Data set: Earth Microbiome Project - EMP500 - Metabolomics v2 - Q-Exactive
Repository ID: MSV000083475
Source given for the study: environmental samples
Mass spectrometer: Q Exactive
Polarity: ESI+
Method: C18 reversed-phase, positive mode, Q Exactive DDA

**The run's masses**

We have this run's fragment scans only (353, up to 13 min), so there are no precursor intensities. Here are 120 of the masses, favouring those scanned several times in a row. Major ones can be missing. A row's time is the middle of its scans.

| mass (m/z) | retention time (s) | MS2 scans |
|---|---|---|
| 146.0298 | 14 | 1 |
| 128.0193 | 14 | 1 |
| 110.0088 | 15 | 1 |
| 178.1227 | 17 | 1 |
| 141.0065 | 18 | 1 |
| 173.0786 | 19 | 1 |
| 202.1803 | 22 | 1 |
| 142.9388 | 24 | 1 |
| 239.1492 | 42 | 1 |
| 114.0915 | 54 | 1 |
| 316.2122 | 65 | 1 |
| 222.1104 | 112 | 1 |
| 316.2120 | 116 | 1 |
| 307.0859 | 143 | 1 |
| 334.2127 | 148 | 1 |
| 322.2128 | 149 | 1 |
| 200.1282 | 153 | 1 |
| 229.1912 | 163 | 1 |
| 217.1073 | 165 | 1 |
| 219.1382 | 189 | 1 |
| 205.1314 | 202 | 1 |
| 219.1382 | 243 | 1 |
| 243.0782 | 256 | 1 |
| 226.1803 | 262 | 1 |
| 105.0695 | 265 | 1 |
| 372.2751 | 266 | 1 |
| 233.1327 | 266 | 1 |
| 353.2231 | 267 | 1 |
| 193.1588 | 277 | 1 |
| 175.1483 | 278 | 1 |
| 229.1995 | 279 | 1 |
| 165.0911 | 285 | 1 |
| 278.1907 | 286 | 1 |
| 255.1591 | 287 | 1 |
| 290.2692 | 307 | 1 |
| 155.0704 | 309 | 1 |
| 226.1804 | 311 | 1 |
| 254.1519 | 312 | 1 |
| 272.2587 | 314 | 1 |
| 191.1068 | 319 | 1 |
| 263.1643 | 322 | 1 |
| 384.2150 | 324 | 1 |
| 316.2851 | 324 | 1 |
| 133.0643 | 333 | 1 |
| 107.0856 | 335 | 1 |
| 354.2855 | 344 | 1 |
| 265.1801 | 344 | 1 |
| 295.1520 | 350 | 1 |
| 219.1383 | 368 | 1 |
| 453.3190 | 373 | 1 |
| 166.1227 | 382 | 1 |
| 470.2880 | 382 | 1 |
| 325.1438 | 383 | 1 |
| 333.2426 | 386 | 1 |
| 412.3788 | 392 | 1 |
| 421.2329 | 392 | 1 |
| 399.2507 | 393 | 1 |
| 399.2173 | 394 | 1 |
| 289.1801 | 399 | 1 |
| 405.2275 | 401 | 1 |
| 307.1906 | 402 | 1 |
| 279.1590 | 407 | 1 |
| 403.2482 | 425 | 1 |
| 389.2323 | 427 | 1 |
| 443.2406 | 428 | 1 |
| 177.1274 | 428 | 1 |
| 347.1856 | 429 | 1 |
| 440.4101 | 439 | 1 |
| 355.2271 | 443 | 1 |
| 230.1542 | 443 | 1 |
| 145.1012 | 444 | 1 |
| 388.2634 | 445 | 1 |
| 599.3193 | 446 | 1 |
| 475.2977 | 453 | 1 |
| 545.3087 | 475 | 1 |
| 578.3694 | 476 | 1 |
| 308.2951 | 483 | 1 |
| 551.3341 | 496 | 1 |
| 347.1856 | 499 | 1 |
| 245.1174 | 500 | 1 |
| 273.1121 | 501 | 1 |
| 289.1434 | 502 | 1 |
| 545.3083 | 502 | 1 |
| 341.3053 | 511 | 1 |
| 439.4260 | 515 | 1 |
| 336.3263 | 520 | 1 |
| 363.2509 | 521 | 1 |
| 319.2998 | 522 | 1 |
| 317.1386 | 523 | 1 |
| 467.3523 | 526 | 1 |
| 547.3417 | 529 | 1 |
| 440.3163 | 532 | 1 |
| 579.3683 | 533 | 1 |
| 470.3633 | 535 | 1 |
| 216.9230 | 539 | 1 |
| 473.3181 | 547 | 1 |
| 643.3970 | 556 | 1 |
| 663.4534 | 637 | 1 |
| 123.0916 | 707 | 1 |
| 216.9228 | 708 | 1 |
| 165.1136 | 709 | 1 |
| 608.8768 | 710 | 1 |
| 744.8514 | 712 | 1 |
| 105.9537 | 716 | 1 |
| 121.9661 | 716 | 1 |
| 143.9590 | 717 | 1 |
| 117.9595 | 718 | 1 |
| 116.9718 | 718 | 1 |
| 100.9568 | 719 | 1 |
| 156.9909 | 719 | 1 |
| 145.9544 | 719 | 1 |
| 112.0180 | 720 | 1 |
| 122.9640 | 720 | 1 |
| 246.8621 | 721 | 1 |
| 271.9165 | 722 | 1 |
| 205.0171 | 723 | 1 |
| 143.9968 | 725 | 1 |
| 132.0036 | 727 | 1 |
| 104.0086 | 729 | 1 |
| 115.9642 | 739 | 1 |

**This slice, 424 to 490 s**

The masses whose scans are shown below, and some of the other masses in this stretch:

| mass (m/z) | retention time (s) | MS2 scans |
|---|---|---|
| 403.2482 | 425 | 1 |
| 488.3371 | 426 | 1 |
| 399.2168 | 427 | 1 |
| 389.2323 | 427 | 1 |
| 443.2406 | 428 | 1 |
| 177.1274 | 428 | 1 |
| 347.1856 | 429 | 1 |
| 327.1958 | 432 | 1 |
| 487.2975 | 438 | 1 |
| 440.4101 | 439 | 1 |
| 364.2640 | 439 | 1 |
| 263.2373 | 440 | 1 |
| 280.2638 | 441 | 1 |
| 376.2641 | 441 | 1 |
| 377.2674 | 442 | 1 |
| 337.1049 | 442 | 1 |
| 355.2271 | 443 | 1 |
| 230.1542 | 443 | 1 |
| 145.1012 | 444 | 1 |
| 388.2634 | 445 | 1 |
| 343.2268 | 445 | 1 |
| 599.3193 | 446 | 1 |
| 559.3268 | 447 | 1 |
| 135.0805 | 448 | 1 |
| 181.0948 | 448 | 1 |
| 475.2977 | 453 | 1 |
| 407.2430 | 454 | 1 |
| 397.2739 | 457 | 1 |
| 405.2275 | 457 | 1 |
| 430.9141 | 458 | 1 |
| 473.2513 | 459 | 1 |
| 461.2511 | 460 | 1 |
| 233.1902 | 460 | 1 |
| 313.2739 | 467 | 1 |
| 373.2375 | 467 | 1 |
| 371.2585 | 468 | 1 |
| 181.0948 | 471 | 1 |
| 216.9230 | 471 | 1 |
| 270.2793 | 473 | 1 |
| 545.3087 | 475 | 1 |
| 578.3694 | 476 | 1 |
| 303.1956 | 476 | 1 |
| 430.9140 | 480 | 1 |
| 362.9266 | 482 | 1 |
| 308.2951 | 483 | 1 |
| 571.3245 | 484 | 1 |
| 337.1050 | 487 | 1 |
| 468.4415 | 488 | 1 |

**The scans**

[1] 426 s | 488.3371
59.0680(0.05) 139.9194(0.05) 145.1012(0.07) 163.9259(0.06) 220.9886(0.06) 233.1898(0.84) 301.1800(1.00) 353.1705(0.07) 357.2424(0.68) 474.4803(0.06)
Ion C29H46NO5+, likely [M+NH4]+ of C29H42O5; structure open. Class: Benzene and substituted derivatives.
Annotated peaks:
  m/z 357.2424 C23H33O3+ (loss of C6H13NO2)
  m/z 301.1800 C19H25O3+ (loss of C10H21NO2)
  m/z 233.1898 C16H25O+
  m/z 145.1012 C11H13+

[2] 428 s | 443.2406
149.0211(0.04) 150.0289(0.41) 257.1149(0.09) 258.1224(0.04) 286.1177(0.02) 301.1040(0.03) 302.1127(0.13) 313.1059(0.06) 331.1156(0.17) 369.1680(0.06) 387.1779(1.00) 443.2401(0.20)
Ion C24H36NaO6+, likely [M+Na]+ of C24H36O6; structure open.
Annotated peaks:
  m/z 443.2401 C24H36NaO6+ (precursor)
  m/z 387.1779 C20H28NaO6+ (loss of C4H8)
  m/z 369.1680 C20H26NaO5+ (loss of C4H10O)
  m/z 331.1156 C16H20NaO6+ (loss of C8H16)
  m/z 313.1059 C16H18NaO5+ (loss of C8H18O)
  m/z 302.1127 C15H19NaO5+•
  m/z 257.1149 C14H18NaO3+ (loss of C10H18O3)

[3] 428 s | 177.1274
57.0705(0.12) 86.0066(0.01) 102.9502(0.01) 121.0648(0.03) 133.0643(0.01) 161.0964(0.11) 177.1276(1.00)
Ion C12H17O+, likely [M+H]+ of C12H16O; structure open.
Ranked candidates for C12H16O [M+H]+:
  1-(4-tert-butylphenyl)ethanone, CC(=O)c1ccc(C(C)(C)C)cc1: 0.46
  1-(4-butylphenyl)ethanone, CCCCc1ccc(C(C)=O)cc1: 0.04
  something else: 0.50
Annotated peaks:
  m/z 177.1276 C12H17O+ (precursor)
  m/z 161.0964 C11H13O+ (loss of CH4)
  m/z 133.0643 C9H9O+ (loss of C3H8)
  m/z 121.0648 C8H9O+ (loss of C4H8)
  m/z 57.0705 C4H9+ (loss of C8H8O)

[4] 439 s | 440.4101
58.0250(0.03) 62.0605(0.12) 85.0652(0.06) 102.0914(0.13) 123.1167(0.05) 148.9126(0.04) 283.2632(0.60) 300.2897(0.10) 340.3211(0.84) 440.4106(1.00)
Ion C27H54NO3+, likely [M+H]+ of C27H53NO3; structure open.
Ranked candidates for C27H53NO3 [M+H]+:
  CCCCCCCCCCCCCCCC(=O)OCCN1C(C)(C)CC(O)CC1(C)C (in silico): 0.20
  something else: 0.80
Annotated peaks:
  m/z 440.4106 C27H54NO3+ (precursor)
  m/z 340.3211 C21H42NO2+ (loss of C6H12O)
  m/z 300.2897 C18H38NO2+ (loss of C9H16O)
  m/z 283.2632 C18H35O2+ (loss of C9H19NO)
  m/z 123.1167 C9H15+
  m/z 102.0914 C5H12NO+
  m/z 85.0652 C5H9O+
  m/z 62.0605 C2H8NO+

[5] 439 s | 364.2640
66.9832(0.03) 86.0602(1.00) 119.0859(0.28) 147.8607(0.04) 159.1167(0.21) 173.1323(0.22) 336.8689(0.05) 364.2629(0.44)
Ion formula C25H34NO+; adduct and structure open.
Annotated peaks:
  m/z 364.2629 C25H34NO+ (precursor)
  m/z 173.1323 C13H17+ (loss of C12H17NO)
  m/z 159.1167 C12H15+
  m/z 119.0859 C9H11+
  m/z 86.0602 C4H8NO+

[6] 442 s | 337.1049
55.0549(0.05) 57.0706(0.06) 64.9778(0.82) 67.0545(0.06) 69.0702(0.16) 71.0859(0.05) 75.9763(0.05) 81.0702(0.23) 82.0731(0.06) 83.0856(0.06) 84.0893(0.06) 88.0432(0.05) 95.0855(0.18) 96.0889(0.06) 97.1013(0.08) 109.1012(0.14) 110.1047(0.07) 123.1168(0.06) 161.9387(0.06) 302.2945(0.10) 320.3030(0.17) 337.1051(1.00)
Best ion formula, uncertain: C18H18NaO5+.

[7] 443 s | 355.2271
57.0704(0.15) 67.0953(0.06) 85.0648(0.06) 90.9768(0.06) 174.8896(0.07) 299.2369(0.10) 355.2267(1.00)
Ion C23H31O3+, likely [M+H]+ of C23H30O3; structure open.
Ranked candidates for C23H30O3 [M+H]+:
  CCCCC(=O)OC1CCC2C3C=Cc4cc(O)ccc4C3CCC12C: 0.42
  CCCCC(=O)Oc1ccc2c(c1)CCC1C2CCC2(C)C(=O)CCC12: 0.09
  CCCCC(=O)c1cc2c(cc1O)CCC1C2CCC2(C)C(=O)CCC12: 0.08
  something else: 0.41
Annotated peaks:
  m/z 355.2267 C23H31O3+ (precursor)
  m/z 299.2369 C21H31O+ (loss of C2O2)
  m/z 85.0648 C5H9O+
  m/z 57.0704 C4H9+

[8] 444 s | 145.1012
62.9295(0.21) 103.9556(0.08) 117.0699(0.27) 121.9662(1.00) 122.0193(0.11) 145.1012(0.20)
Ion formula C11H13+; adduct and structure open. A better scan would help confirm this. Some main peaks are unassigned, so the spectrum may be mixed.

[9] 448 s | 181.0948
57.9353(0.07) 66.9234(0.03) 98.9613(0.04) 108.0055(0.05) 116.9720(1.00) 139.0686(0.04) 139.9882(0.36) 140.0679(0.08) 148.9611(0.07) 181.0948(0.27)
Best ion formula, uncertain: C7H14N2NaO2+. Some main peaks are unassigned, so the spectrum may be mixed.

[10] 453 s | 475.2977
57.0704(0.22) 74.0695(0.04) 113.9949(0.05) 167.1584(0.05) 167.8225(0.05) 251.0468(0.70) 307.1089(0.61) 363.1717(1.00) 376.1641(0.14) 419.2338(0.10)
Tentatively bis(2,4-ditert-butylphenyl) hydrogen phosphate, CC(C)(C)c1ccc(OP(=O)(O)Oc2ccc(C(C)(C)C)cc2C(C)(C)C)c(C(C)(C)C)c1 (C28H43O4P, [M+H]+). Class: Organic phosphoric acids and derivatives.
Ranked candidates for C28H43O4P [M+H]+:
  bis(2,4-ditert-butylphenyl) hydrogen phosphate, CC(C)(C)c1ccc(OP(=O)(O)Oc2ccc(C(C)(C)C)cc2C(C)(C)C)c(C(C)(C)C)c1: 0.58
  something else: 0.42
Annotated peaks:
  m/z 419.2338 C24H36O4P+ (loss of C4H8)
  m/z 363.1717 C20H28O4P+ (loss of C8H16)
  m/z 307.1089 C16H20O4P+ (loss of C12H24)
  m/z 251.0468 C12H12O4P+
  m/z 57.0704 C4H9+

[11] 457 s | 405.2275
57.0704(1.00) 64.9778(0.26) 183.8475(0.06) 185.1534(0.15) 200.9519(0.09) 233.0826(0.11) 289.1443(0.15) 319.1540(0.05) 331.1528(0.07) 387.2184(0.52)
Ion C23H33O6+, likely [M+H]+ of C23H32O6; structure open.
Annotated peaks:
  m/z 319.1540 C18H23O5+ (loss of C5H10O)
  m/z 289.1443 C17H21O4+ (loss of C6H12O2)
  m/z 185.1534 C11H21O2+
  m/z 57.0704 C4H9+

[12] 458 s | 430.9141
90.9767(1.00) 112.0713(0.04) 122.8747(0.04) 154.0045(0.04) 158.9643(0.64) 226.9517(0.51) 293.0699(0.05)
Likely salt cluster ion.

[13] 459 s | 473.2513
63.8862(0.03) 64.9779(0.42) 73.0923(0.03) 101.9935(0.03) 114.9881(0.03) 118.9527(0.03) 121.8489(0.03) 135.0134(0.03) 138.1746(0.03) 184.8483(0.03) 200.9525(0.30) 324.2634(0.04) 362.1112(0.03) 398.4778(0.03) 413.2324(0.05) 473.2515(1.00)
Best ion formula, uncertain: C25H38NaO7+. A better scan would help confirm this.

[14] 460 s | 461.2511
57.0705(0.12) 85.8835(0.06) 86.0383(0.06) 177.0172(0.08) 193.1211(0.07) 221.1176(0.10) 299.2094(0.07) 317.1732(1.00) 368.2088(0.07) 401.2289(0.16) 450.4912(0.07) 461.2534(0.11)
Best ion formula, uncertain: C24H38NaO7+.
Annotated peaks:
  m/z 461.2534 C24H38NaO7+ (precursor)
  m/z 401.2289 C22H34NaO5+ (loss of C2H4O2)
  m/z 317.1732 C17H26NaO4+ (loss of C7H12O3)
  m/z 221.1176 C13H17O3+
  m/z 193.1211 C10H18NaO2+
  m/z 57.0705 C4H9+

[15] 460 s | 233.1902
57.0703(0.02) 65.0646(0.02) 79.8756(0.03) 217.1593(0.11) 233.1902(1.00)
Ion C16H25O+, likely [M+H]+ of C16H24O; structure open.
Annotated peaks:
  m/z 233.1902 C16H25O+ (precursor)
  m/z 217.1593 C15H21O+ (loss of CH4)
  m/z 57.0703 C4H9+ (loss of C12H16O)

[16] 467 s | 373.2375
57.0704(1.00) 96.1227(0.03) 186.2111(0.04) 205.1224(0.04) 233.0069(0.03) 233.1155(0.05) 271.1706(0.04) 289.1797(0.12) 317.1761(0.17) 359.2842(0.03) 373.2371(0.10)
Ion C23H33O4+, likely [M+H]+ of C23H32O4; structure open.
Annotated peaks:
  m/z 373.2371 C23H33O4+ (precursor)
  m/z 317.1761 C19H25O4+ (loss of C4H8)
  m/z 289.1797 C18H25O3+ (loss of C5H8O)
  m/z 205.1224 C13H17O2+ (loss of C10H16O2)
  m/z 57.0704 C4H9+

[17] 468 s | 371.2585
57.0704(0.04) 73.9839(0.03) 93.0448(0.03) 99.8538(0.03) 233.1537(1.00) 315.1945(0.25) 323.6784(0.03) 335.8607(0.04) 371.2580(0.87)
Best ion formula, uncertain: C24H35O3+.
Annotated peaks:
  m/z 371.2580 C24H35O3+ (precursor)
  m/z 233.1537 C15H21O2+ (loss of C9H14O)

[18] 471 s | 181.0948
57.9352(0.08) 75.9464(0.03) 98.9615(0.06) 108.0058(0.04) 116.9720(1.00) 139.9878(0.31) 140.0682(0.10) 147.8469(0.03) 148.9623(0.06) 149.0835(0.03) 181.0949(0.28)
Best ion formula, uncertain: C7H14N2NaO2+. Some main peaks are unassigned, so the spectrum may be mixed.

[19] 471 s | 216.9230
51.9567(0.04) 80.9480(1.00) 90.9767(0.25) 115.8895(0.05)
Likely inorganic or metal-containing ion.

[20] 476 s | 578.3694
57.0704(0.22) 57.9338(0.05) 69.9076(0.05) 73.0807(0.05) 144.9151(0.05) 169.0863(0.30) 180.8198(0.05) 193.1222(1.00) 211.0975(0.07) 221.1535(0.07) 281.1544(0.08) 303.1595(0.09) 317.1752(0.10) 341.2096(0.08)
Ion C32H52NO8+, likely [M+NH4]+ of C32H48O8; structure open.
Annotated peaks:
  m/z 317.1752 C19H25O4+
  m/z 303.1595 C18H23O4+
  m/z 281.1544 C19H21O2+
  m/z 221.1535 C14H21O2+
  m/z 211.0975 C11H15O4+
  m/z 193.1222 C12H17O2+
  m/z 169.0863 C9H13O3+
  m/z 57.0704 C4H9+

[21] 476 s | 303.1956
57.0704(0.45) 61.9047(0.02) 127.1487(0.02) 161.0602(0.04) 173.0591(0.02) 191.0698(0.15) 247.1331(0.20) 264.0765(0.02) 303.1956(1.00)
Ion C19H27O3+, likely [M+H]+ of C19H26O3; structure open.
Annotated peaks:
  m/z 303.1956 C19H27O3+ (precursor)
  m/z 247.1331 C15H19O3+ (loss of C4H8)
  m/z 191.0698 C11H11O3+ (loss of C8H16)
  m/z 173.0591 C11H9O2+ (loss of C8H18O)
  m/z 161.0602 C10H9O2+ (loss of C9H18O)
  m/z 57.0704 C4H9+

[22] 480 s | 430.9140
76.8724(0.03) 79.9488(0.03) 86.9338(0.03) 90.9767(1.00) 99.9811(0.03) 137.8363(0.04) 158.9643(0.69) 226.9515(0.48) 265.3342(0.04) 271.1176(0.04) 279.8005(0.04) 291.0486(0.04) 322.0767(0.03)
Likely salt cluster ion.

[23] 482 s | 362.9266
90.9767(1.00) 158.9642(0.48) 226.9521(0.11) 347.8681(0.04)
Likely salt cluster ion.

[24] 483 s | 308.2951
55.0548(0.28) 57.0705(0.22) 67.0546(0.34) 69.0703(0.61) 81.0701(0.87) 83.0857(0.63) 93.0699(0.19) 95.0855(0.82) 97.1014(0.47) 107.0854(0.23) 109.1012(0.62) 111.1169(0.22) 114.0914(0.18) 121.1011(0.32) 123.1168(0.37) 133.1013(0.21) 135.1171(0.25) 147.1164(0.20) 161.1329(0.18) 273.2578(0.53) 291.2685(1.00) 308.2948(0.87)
Ion C20H38NO+, likely [M+H]+ of C20H37NO; structure open.
Annotated peaks:
  m/z 308.2948 C20H38NO+ (precursor)
  m/z 291.2685 C20H35O+ (loss of NH3)
  m/z 273.2578 C20H33+ (loss of H2O + NH3)
  m/z 161.1329 C12H17+
  m/z 147.1164 C11H15+
  m/z 135.1171 C10H15+ (loss of C10H23NO)
  m/z 133.1013 C10H13+
  m/z 123.1168 C9H15+ (loss of C11H23NO)
  m/z 121.1011 C9H13+ (loss of C11H25NO)
  m/z 114.0914 C6H12NO+ (loss of C14H26)
  m/z 111.1169 C8H15+ (loss of C12H23NO)
  m/z 109.1012 C8H13+ (loss of C12H25NO)
  m/z 107.0854 C8H11+
  m/z 97.1014 C7H13+
  m/z 95.0855 C7H11+
  m/z 93.0699 C7H9+
  m/z 83.0857 C6H11+
  m/z 81.0701 C6H9+
  m/z 69.0703 C5H9+
  m/z 67.0546 C5H7+
  m/z 57.0705 C4H9+
  m/z 55.0548 C4H7+

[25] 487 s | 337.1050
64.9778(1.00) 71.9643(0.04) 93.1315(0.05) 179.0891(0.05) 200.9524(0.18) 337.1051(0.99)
Best ion formula, uncertain: C18H18NaO5+. A better scan would help confirm this. Some main peaks are unassigned, so the spectrum may be mixed.

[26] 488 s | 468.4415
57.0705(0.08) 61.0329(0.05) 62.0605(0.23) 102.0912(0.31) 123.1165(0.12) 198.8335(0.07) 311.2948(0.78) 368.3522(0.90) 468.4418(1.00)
[M+H]+ of C29H57NO3; probably CCCCCCCCCCCCCCCCCC(=O)OCCN1C(C)(C)CC(O)CC1(C)C or a near isomer. Class: Fatty Acyls.
Annotated peaks:
  m/z 468.4418 C29H58NO3+ (precursor)
  m/z 368.3522 C23H46NO2+ (loss of C6H12O)
  m/z 311.2948 C20H39O2+ (loss of C9H19NO)
  m/z 123.1165 C9H15+
  m/z 102.0912 C5H12NO+
  m/z 62.0605 C2H8NO+
  m/z 57.0705 C4H9+

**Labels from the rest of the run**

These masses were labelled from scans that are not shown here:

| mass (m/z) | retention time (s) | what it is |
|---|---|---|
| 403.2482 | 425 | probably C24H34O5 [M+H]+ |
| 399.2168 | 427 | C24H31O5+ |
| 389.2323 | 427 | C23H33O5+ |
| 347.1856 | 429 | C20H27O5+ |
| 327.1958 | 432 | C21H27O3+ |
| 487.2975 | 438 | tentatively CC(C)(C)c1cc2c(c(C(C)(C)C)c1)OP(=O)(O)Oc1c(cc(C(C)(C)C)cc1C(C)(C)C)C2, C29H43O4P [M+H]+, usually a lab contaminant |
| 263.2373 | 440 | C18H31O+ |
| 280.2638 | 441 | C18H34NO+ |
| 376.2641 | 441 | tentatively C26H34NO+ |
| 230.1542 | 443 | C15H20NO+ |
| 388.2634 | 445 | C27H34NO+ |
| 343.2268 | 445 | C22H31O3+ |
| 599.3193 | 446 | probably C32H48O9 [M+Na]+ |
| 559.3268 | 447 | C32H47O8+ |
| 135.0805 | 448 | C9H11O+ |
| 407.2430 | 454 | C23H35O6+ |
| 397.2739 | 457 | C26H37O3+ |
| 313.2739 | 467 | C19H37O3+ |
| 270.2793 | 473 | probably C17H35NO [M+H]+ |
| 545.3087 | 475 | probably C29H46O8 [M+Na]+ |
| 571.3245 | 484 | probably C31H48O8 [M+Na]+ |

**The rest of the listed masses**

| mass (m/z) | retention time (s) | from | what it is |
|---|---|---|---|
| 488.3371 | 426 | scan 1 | probably C29H42O5 [M+NH4]+ |
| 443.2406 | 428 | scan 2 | probably C24H36O6 [M+Na]+ |
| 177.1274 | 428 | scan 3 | probably C12H16O [M+H]+ |
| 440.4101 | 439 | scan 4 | probably C27H53NO3 [M+H]+ |
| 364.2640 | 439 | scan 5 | C25H34NO+ |
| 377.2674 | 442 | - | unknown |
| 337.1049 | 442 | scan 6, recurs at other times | tentatively C18H18NaO5+ (perhaps background, or a peak's tail) |
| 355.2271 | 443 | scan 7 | probably C23H30O3 [M+H]+ |
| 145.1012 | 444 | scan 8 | probably C11H13+ (the spectrum may be mixed) |
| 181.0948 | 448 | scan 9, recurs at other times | tentatively C7H14N2NaO2+ (the spectrum may be mixed) (perhaps background, or a peak's tail) |
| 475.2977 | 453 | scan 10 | tentatively bis(2,4-ditert-butylphenyl) hydrogen phosphate, C28H43O4P [M+H]+, usually a lab contaminant |
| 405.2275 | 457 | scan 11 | probably C23H32O6 [M+H]+ |
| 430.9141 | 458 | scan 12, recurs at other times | probably a salt cluster ion (perhaps background, or a peak's tail) |
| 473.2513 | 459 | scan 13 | tentatively C25H38NaO7+ |
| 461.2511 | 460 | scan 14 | tentatively C24H38NaO7+ |
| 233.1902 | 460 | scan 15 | probably C16H24O [M+H]+ |
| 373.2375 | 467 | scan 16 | probably C23H32O4 [M+H]+ |
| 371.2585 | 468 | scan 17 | tentatively C24H35O3+ |
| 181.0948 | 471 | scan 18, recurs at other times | tentatively C7H14N2NaO2+ (the spectrum may be mixed) (perhaps background, or a peak's tail) |
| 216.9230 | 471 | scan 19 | probably an inorganic or metal-containing ion |
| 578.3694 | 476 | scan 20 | probably C32H48O8 [M+NH4]+ |
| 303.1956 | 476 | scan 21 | probably C19H26O3 [M+H]+ |
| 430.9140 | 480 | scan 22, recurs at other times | probably a salt cluster ion (perhaps background, or a peak's tail) |
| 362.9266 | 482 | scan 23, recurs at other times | probably a salt cluster ion (perhaps background, or a peak's tail) |
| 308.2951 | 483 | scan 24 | probably C20H37NO [M+H]+ |
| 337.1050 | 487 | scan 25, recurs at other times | tentatively C18H18NaO5+ (the spectrum may be mixed) (perhaps background, or a peak's tail) |
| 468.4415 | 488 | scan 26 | likely CCCCCCCCCCCCCCCCCC(=O)OCCN1C(C)(C)CC(O)CC1(C)C or an isomer, C29H57NO3 [M+H]+, usually a lab contaminant |